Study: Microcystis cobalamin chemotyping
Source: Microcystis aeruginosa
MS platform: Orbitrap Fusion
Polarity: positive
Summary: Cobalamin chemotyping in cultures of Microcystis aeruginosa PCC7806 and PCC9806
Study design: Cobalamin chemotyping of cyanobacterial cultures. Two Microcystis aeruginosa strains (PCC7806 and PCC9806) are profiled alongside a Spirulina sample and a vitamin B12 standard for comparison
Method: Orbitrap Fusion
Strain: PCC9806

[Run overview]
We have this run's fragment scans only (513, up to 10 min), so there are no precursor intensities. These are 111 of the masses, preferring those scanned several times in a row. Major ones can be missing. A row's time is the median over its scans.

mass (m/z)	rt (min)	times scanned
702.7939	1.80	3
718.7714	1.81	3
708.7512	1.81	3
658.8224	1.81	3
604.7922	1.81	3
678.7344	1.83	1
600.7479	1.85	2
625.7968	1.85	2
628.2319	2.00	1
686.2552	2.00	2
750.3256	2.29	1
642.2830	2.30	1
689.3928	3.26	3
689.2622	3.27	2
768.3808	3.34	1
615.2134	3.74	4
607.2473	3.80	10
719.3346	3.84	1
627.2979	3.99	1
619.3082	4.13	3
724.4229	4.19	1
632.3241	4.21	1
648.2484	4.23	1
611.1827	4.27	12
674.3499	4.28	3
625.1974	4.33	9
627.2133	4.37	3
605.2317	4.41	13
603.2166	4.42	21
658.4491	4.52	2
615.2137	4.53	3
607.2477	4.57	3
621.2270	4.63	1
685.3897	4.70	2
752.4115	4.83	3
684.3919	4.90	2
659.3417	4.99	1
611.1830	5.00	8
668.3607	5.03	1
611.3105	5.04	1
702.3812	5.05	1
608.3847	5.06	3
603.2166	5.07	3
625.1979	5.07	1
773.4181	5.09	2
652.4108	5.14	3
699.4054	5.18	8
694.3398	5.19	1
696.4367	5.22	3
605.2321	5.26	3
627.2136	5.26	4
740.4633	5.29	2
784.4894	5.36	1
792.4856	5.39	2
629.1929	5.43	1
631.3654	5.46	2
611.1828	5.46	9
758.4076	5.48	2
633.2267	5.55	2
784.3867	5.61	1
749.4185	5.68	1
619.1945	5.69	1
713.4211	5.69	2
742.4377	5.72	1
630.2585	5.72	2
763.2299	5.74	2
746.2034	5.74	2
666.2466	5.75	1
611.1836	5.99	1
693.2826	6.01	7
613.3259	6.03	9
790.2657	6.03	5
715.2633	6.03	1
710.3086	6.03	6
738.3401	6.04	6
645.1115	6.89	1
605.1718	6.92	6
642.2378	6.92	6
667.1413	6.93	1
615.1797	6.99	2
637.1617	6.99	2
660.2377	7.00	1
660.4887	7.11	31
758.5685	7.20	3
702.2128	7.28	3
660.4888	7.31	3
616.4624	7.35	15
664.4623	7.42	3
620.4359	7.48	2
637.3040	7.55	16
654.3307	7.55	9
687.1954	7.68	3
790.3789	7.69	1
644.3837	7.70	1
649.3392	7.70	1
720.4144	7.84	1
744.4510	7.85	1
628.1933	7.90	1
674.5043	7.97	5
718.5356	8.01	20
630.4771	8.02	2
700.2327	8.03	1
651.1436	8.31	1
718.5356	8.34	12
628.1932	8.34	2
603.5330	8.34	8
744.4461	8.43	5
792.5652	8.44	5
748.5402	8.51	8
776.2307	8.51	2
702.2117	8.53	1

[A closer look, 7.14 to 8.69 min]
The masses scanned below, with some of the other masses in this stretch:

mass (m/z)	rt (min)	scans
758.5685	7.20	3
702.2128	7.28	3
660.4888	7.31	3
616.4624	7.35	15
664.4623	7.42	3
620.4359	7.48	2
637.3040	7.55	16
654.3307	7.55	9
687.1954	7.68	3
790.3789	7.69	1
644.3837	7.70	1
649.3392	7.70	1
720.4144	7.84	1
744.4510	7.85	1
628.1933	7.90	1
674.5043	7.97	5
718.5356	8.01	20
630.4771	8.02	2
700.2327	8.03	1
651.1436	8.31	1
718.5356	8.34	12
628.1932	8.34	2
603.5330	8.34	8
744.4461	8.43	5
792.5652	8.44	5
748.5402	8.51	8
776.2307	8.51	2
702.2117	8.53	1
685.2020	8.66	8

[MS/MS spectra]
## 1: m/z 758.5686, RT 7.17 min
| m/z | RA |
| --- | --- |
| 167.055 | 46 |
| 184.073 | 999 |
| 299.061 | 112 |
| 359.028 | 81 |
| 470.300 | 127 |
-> Likely formula C42H80NO8P ([M+H]+, ion C42H81NO8P+). Estimated probability 0.87.
Peak formulas, by exact mass: m/z 184.073 C5H15NO4P+ | m/z 470.300 C25H45NO5P+

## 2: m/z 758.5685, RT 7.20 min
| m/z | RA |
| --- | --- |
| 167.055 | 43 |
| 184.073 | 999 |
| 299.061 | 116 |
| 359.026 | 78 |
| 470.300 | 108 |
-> Likely formula C42H80NO8P ([M+H]+, ion C42H81NO8P+). Estimated probability 0.88. Likely class: Glycerophospholipids.
Peak formulas, by exact mass: m/z 184.073 C5H15NO4P+ | m/z 470.300 C25H45NO5P+

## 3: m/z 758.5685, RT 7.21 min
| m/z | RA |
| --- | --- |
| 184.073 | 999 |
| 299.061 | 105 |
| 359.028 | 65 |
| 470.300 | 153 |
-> Likely formula C42H80NO8P ([M+H]+, ion C42H81NO8P+). Estimated probability 0.88. Likely class: Glycerophospholipids.
Peak formulas, by exact mass: m/z 184.073 C5H15NO4P+ | m/z 470.300 C25H45NO5P+

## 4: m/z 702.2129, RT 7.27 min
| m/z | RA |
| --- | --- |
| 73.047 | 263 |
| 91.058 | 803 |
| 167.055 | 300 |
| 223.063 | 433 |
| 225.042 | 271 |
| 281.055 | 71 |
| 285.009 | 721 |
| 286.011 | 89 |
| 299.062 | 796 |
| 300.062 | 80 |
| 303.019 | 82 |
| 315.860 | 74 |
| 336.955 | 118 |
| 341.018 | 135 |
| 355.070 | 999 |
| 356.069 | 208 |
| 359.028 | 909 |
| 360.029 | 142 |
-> Reads as siloxane background ion. Estimated probability 0.95.

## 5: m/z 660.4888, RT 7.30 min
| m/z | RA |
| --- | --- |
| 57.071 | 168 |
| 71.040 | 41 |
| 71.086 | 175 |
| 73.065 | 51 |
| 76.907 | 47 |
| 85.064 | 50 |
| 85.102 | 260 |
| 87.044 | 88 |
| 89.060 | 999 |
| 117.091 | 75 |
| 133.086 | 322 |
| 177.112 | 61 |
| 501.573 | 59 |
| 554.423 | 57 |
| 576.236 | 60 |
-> [M+NH4]+ of C32H66O12; a weak lead is CCCCCCCCCCOCCOCCOCCOCCOCCOCCOCCOCCOCCOCCOCCO or something close to it. Estimated probability 0.60. Likely class: Organooxygen compounds.
Peak formulas, by exact mass: m/z 57.071 C4H9+ | m/z 71.086 C5H11+ | m/z 73.065 C4H9O+ | m/z 85.064 C5H9O+ | m/z 85.102 C6H13+ | m/z 87.044 C4H7O2+ | m/z 89.060 C4H9O2+ | m/z 117.091 C6H13O2+ | m/z 133.086 C6H13O3+ | m/z 177.112 C8H17O4+ | m/z 554.423 C28H60NO9+

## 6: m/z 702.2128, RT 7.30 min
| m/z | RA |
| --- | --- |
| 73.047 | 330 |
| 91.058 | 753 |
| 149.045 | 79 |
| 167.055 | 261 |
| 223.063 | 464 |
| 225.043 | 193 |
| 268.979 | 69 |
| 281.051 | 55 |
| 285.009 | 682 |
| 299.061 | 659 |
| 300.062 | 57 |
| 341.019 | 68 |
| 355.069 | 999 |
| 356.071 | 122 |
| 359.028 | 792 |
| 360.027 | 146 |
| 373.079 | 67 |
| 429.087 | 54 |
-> Reads as siloxane background ion. Estimated probability 0.95.

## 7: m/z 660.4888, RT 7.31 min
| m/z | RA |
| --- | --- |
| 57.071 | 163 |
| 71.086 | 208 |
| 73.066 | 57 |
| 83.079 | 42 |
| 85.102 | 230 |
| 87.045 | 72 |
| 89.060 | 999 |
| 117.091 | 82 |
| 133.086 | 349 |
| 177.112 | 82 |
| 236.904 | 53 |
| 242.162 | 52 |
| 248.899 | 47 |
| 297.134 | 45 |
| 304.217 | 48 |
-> [M+NH4]+ of C32H66O12; a weak lead is CCCCCCCCCCOCCOCCOCCOCCOCCOCCOCCOCCOCCOCCOCCO or something close to it. Estimated probability 0.60.
Peak formulas, by exact mass: m/z 57.071 C4H9+ | m/z 71.086 C5H11+ | m/z 73.066 C4H9O+ | m/z 85.102 C6H13+ | m/z 87.045 C4H7O2+ | m/z 89.060 C4H9O2+ | m/z 117.091 C6H13O2+ | m/z 133.086 C6H13O3+ | m/z 177.112 C8H17O4+ | m/z 297.134 C15H21O6+

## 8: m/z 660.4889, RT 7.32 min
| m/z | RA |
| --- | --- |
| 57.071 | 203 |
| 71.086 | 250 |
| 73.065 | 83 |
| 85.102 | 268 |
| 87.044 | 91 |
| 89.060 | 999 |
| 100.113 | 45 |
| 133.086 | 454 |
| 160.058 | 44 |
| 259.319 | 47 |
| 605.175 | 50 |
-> [M+NH4]+ of C32H66O12; a weak lead is CCCCCCCCCCOCCOCCOCCOCCOCCOCCOCCOCCOCCOCCOCCO or something close to it. Estimated probability 0.60.
Peak formulas, by exact mass: m/z 57.071 C4H9+ | m/z 71.086 C5H11+ | m/z 73.065 C4H9O+ | m/z 85.102 C6H13+ | m/z 87.044 C4H7O2+ | m/z 89.060 C4H9O2+ | m/z 133.086 C6H13O3+

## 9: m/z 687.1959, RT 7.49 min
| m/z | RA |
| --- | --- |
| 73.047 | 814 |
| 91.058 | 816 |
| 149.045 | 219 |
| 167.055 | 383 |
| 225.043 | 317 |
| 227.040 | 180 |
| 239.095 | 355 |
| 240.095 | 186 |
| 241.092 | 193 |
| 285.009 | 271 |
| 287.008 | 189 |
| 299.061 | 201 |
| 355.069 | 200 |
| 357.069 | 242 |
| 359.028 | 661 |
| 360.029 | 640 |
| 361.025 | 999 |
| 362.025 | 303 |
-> Reads as siloxane background ion. A better scan would help confirm this. Estimated probability 0.92.

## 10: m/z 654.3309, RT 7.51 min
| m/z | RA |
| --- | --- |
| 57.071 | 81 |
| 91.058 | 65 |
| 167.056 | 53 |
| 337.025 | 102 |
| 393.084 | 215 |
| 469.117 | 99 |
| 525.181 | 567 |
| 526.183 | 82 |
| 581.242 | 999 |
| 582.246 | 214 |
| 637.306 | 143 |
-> Best ion formula, uncertain: C33H54NO8P2+. This spectrum alone may not be enough to confirm it. Estimated probability 0.56.
Peak formulas, by exact mass: m/z 57.071 C4H9+ | m/z 393.084 C15H23O8P2+ | m/z 469.117 C21H27O8P2+ | m/z 525.181 C25H35O8P2+ | m/z 581.242 C29H43O8P2+ loss of C4H11N | m/z 637.306 C33H51O8P2+ loss of NH3
Candidates for C33H50O8P2 [M+NH4]+, with the chance of each: 30% CC(C)(C)c1ccc(OP2(=O)OCC3(CO2)COP(=O)(Oc2ccc(C(C)(C)C)cc2C(C)(C)C)OC3)c(C(C)(C)C)c1 | 70% other

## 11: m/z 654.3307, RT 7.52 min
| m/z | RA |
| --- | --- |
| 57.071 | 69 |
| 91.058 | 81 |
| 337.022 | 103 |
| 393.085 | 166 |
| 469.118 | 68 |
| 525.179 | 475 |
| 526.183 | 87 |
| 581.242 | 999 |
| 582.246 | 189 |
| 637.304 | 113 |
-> Best ion formula, uncertain: C33H54NO8P2+. This spectrum alone may not be enough to confirm it. Estimated probability 0.57.
Peak formulas, by exact mass: m/z 57.071 C4H9+ | m/z 393.085 C15H23O8P2+ | m/z 469.118 C21H27O8P2+ | m/z 525.179 C25H35O8P2+ | m/z 581.242 C29H43O8P2+ loss of C4H11N | m/z 637.304 C33H51O8P2+ loss of NH3
Candidates for C33H50O8P2 [M+NH4]+, with the chance of each: 30% CC(C)(C)c1ccc(OP2(=O)OCC3(CO2)COP(=O)(Oc2ccc(C(C)(C)C)cc2C(C)(C)C)OC3)c(C(C)(C)C)c1 | 70% other

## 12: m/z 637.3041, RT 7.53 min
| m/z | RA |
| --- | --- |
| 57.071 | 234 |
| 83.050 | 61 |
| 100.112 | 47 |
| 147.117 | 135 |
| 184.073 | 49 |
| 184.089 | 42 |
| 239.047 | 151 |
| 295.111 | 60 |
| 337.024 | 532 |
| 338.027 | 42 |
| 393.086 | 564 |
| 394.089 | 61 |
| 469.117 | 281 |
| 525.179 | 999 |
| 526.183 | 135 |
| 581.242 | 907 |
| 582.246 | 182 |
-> Best ion formula, uncertain: C33H51O8P2+. Estimated probability 0.58.
Peak formulas, by exact mass: m/z 57.071 C4H9+ | m/z 83.050 C5H7O+ | m/z 147.117 C11H15+ | m/z 393.086 C15H23O8P2+ | m/z 469.117 C21H27O8P2+ | m/z 525.179 C25H35O8P2+ | m/z 581.242 C29H43O8P2+ loss of C4H8
Candidates for C33H50O8P2 [M+H]+, with the chance of each: 47% CC(C)(C)c1ccc(OP2(=O)OCC3(CO2)COP(=O)(Oc2ccc(C(C)(C)C)cc2C(C)(C)C)OC3)c(C(C)(C)C)c1 | 53% other

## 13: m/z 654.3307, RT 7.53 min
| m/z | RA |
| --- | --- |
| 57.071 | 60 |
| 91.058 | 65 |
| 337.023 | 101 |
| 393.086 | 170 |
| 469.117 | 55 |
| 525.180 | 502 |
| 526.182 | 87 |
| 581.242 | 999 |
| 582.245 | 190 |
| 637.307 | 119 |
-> Best ion formula, uncertain: C33H54NO8P2+. This spectrum alone may not be enough to confirm it. Estimated probability 0.51.
Peak formulas, by exact mass: m/z 57.071 C4H9+ | m/z 393.086 C15H23O8P2+ | m/z 469.117 C21H27O8P2+ | m/z 525.180 C25H35O8P2+ | m/z 581.242 C29H43O8P2+ loss of C4H11N | m/z 637.307 C33H51O8P2+ loss of NH3
Candidates for C33H50O8P2 [M+NH4]+, with the chance of each: 25% CC(C)(C)c1ccc(OP2(=O)OCC3(CO2)COP(=O)(Oc2ccc(C(C)(C)C)cc2C(C)(C)C)OC3)c(C(C)(C)C)c1 | 75% other

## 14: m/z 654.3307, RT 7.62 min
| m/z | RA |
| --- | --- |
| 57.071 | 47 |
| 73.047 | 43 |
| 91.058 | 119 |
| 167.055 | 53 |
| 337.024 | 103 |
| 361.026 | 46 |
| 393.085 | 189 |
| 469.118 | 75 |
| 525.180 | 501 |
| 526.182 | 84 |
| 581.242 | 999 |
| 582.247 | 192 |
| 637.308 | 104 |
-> Best ion formula, uncertain: C33H54NO8P2+. This spectrum alone may not be enough to confirm it. Estimated probability 0.61.
Peak formulas, by exact mass: m/z 57.071 C4H9+ | m/z 361.026 C13H15O8P2+ | m/z 393.085 C15H23O8P2+ | m/z 469.118 C21H27O8P2+ | m/z 525.180 C25H35O8P2+ | m/z 581.242 C29H43O8P2+ loss of C4H11N | m/z 637.308 C33H51O8P2+ loss of NH3
Candidates for C33H50O8P2 [M+NH4]+, with the chance of each: 30% CC(C)(C)c1ccc(OP2(=O)OCC3(CO2)COP(=O)(Oc2ccc(C(C)(C)C)cc2C(C)(C)C)OC3)c(C(C)(C)C)c1 | 70% other

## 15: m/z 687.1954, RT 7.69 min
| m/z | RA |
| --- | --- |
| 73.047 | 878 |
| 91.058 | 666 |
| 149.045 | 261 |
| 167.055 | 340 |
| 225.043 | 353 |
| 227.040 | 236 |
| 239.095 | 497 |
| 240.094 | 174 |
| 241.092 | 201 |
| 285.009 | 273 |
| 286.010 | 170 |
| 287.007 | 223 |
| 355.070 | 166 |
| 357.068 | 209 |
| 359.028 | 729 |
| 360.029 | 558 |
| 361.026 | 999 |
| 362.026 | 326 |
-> Reads as siloxane background ion. Estimated probability 0.95.

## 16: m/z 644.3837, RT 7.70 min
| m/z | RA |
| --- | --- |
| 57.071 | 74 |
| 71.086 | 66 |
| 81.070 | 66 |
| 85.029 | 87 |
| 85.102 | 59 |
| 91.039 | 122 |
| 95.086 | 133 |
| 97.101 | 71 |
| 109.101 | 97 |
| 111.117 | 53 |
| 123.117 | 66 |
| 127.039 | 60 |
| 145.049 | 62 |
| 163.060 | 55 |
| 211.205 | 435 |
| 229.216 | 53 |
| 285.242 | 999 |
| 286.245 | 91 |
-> Best ion formula, uncertain: C29H58NO14+.
Peak formulas, by exact mass: m/z 57.071 C4H9+ | m/z 71.086 C5H11+ | m/z 81.070 C6H9+ | m/z 85.029 C4H5O2+ | m/z 85.102 C6H13+ | m/z 91.039 C3H7O3+ | m/z 95.086 C7H11+ | m/z 97.101 C7H13+ | m/z 109.101 C8H13+ | m/z 111.117 C8H15+ | m/z 123.117 C9H15+ | m/z 127.039 C6H7O3+ | m/z 145.049 C6H9O4+ | m/z 163.060 C6H11O5+ | m/z 211.205 C14H27O+ | m/z 229.216 C14H29O2+ | m/z 285.242 C17H33O3+

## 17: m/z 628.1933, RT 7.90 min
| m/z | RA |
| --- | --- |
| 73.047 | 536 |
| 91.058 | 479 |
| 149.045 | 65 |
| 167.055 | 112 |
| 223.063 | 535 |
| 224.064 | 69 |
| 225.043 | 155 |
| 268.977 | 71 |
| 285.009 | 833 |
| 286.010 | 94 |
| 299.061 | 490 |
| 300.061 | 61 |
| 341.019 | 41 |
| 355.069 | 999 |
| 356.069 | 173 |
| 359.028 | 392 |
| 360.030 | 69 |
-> Reads as siloxane background ion. Estimated probability 0.95.

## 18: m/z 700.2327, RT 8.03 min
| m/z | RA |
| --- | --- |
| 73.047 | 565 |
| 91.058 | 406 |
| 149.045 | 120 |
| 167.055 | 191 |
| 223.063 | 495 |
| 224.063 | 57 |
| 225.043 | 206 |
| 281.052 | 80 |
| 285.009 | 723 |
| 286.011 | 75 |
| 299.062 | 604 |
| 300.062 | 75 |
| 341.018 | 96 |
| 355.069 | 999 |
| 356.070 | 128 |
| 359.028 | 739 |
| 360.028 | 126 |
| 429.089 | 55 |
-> Reads as siloxane background ion. Estimated probability 0.95.

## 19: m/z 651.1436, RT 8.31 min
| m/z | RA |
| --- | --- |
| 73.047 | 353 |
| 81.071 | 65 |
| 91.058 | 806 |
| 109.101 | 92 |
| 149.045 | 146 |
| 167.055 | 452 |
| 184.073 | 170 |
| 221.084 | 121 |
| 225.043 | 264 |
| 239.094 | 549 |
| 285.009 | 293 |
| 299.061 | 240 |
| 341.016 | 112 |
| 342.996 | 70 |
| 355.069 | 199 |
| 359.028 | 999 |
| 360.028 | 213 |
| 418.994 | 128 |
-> Reads as siloxane background ion. Estimated probability 0.95.

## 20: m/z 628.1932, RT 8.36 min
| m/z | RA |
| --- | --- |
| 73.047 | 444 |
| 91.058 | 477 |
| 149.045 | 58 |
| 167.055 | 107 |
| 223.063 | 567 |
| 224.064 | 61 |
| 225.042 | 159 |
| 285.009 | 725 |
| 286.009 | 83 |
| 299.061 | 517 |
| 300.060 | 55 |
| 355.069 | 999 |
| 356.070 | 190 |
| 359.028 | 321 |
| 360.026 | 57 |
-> Reads as siloxane background ion. Estimated probability 0.95.

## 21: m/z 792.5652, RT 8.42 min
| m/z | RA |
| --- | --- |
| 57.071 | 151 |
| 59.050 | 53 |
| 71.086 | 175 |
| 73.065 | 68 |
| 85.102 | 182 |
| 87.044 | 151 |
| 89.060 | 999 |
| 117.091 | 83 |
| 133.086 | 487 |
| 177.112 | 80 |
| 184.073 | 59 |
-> [M+NH4]+ of C38H78O15; probably CCCCCCCCCCOCCOCCOCCOCCOCCOCCOCCOCCOCCOCCOCCOCCOCCOCCO or a near isomer. Estimated probability 0.70. Likely class: Organooxygen compounds.
Peak formulas, by exact mass: m/z 57.071 C4H9+ | m/z 59.050 C3H7O+ | m/z 71.086 C5H11+ | m/z 73.065 C4H9O+ | m/z 85.102 C6H13+ | m/z 87.044 C4H7O2+ | m/z 89.060 C4H9O2+ | m/z 117.091 C6H13O2+ | m/z 133.086 C6H13O3+ | m/z 177.112 C8H17O4+

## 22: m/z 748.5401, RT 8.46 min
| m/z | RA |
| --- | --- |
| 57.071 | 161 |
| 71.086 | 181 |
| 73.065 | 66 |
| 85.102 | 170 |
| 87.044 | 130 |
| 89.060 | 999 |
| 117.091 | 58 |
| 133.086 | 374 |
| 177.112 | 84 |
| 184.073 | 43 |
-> [M+NH4]+ of C36H74O14; a weak lead is CCCCCCCCCCOCCOCCOCCOCCOCCOCCOCCOCCOCCOCCOCCOCCOCCO or something close to it. Estimated probability 0.61. Likely class: Organooxygen compounds.
Peak formulas, by exact mass: m/z 57.071 C4H9+ | m/z 71.086 C5H11+ | m/z 73.065 C4H9O+ | m/z 85.102 C6H13+ | m/z 87.044 C4H7O2+ | m/z 89.060 C4H9O2+ | m/z 117.091 C6H13O2+ | m/z 133.086 C6H13O3+ | m/z 177.112 C8H17O4+

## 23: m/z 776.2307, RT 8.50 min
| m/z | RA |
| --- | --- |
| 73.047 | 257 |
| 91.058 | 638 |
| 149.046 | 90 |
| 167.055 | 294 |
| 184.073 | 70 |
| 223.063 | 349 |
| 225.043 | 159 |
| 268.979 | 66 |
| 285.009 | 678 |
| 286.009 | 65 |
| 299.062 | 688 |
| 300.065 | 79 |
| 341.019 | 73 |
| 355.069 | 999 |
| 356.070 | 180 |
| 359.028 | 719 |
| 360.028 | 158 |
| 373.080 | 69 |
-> Reads as siloxane background ion. Estimated probability 0.95.

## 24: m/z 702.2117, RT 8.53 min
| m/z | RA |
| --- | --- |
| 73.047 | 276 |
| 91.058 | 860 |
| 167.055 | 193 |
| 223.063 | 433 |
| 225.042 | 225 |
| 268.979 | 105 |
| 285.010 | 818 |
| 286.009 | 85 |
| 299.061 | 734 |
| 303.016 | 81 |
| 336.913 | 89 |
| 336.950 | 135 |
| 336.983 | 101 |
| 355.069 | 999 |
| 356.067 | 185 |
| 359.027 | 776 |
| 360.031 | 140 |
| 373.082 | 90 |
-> Reads as siloxane background ion. Estimated probability 0.95.

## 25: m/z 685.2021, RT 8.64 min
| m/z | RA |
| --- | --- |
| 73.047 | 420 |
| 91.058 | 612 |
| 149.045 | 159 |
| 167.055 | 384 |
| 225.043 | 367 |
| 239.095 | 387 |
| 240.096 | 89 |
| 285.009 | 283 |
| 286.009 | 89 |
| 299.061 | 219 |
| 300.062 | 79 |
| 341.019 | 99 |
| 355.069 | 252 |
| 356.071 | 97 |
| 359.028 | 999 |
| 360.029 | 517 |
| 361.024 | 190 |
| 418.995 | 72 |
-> Reads as siloxane background ion. A better scan would help confirm this. Estimated probability 0.93.

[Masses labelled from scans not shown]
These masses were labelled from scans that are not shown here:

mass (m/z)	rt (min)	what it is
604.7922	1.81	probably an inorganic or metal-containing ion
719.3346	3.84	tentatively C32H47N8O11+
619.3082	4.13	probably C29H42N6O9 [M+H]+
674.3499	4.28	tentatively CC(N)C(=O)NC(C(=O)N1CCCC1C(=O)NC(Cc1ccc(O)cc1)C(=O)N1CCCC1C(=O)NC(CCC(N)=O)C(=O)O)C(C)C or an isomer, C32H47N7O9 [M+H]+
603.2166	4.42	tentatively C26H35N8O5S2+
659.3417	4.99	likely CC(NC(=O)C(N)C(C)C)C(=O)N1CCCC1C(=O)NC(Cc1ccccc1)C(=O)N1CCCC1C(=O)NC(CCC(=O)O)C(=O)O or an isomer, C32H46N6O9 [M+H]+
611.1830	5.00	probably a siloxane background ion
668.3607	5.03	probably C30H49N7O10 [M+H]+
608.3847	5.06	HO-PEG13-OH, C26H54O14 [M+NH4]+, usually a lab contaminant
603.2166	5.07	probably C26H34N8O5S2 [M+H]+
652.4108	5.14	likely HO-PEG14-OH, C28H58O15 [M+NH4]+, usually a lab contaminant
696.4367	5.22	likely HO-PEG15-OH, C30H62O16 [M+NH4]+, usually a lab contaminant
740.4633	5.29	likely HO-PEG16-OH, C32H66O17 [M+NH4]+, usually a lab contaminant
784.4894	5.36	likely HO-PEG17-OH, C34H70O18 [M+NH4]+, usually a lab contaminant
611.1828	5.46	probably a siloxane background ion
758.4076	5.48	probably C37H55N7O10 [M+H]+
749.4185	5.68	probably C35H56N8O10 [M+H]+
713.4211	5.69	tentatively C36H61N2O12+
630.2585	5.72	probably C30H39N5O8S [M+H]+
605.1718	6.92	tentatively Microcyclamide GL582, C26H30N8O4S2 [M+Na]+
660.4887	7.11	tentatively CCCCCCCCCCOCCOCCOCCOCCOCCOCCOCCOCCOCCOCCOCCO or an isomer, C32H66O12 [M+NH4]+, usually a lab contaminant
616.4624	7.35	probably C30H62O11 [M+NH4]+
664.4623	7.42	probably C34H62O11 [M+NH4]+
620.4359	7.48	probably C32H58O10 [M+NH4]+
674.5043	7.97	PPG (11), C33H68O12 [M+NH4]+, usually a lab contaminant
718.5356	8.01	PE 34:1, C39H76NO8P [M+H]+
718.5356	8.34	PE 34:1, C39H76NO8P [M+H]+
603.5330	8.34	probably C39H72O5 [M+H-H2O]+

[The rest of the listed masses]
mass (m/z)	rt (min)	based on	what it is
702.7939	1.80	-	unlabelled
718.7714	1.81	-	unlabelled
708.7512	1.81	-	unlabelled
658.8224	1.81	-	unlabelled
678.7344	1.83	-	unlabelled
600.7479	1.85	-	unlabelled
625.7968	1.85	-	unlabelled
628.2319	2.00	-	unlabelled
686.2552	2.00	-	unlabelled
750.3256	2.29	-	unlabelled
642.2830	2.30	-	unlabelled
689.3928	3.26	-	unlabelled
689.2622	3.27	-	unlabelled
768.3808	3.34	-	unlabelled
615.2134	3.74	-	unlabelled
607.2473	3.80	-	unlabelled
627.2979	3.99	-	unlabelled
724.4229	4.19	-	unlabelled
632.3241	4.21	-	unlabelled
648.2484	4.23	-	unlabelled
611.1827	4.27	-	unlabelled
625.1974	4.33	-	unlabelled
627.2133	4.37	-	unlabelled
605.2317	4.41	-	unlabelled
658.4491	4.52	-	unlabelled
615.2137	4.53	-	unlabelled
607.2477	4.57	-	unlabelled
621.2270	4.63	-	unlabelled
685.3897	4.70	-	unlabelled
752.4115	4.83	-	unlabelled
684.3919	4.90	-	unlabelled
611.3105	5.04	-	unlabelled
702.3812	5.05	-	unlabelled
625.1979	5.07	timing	probably [M+Na]+ of the molecule that gives 603.2166 (C26H34N8O5S2)
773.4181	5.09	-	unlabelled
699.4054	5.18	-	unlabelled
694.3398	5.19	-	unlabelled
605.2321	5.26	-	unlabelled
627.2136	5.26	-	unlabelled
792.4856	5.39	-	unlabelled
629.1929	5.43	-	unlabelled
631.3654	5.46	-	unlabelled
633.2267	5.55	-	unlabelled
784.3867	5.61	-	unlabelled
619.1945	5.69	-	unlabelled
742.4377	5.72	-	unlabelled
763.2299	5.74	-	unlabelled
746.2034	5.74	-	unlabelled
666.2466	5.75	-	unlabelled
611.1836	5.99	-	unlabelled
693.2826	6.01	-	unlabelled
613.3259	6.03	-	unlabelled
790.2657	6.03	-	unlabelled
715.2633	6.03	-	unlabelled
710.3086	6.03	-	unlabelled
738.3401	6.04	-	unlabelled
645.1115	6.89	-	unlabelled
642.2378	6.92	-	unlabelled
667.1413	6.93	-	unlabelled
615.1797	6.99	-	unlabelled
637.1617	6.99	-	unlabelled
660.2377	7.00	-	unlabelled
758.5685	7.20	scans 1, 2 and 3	probably C42H80NO8P [M+H]+
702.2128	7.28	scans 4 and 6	probably a siloxane background ion
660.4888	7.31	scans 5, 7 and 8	tentatively CCCCCCCCCCOCCOCCOCCOCCOCCOCCOCCOCCOCCOCCOCCO or an isomer, C32H66O12 [M+NH4]+, usually a lab contaminant
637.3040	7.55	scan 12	tentatively C33H51O8P2+
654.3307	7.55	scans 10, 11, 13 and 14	tentatively C33H54NO8P2+
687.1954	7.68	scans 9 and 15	probably a siloxane background ion
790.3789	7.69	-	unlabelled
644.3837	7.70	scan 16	tentatively C29H58NO14+
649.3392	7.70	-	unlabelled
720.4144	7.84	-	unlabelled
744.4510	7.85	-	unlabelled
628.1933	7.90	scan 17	probably a siloxane background ion
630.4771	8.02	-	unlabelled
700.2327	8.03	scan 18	probably a siloxane background ion
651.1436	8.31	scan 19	probably a siloxane background ion
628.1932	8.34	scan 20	probably a siloxane background ion
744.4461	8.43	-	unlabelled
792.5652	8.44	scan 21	likely CCCCCCCCCCOCCOCCOCCOCCOCCOCCOCCOCCOCCOCCOCCOCCOCCOCCO or an isomer, C38H78O15 [M+NH4]+, usually a lab contaminant
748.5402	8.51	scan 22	tentatively CCCCCCCCCCOCCOCCOCCOCCOCCOCCOCCOCCOCCOCCOCCOCCOCCO or an isomer, C36H74O14 [M+NH4]+, usually a lab contaminant
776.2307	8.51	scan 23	probably a siloxane background ion
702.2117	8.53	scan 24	probably a siloxane background ion
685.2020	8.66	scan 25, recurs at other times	probably a siloxane background ion (perhaps background, or a peak's tail)

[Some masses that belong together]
- At 5.07 min, 2 masses probably come from one molecule, C26H34N8O5S2: 603.2166 [M+H]+ and 625.1979 [M+Na]+.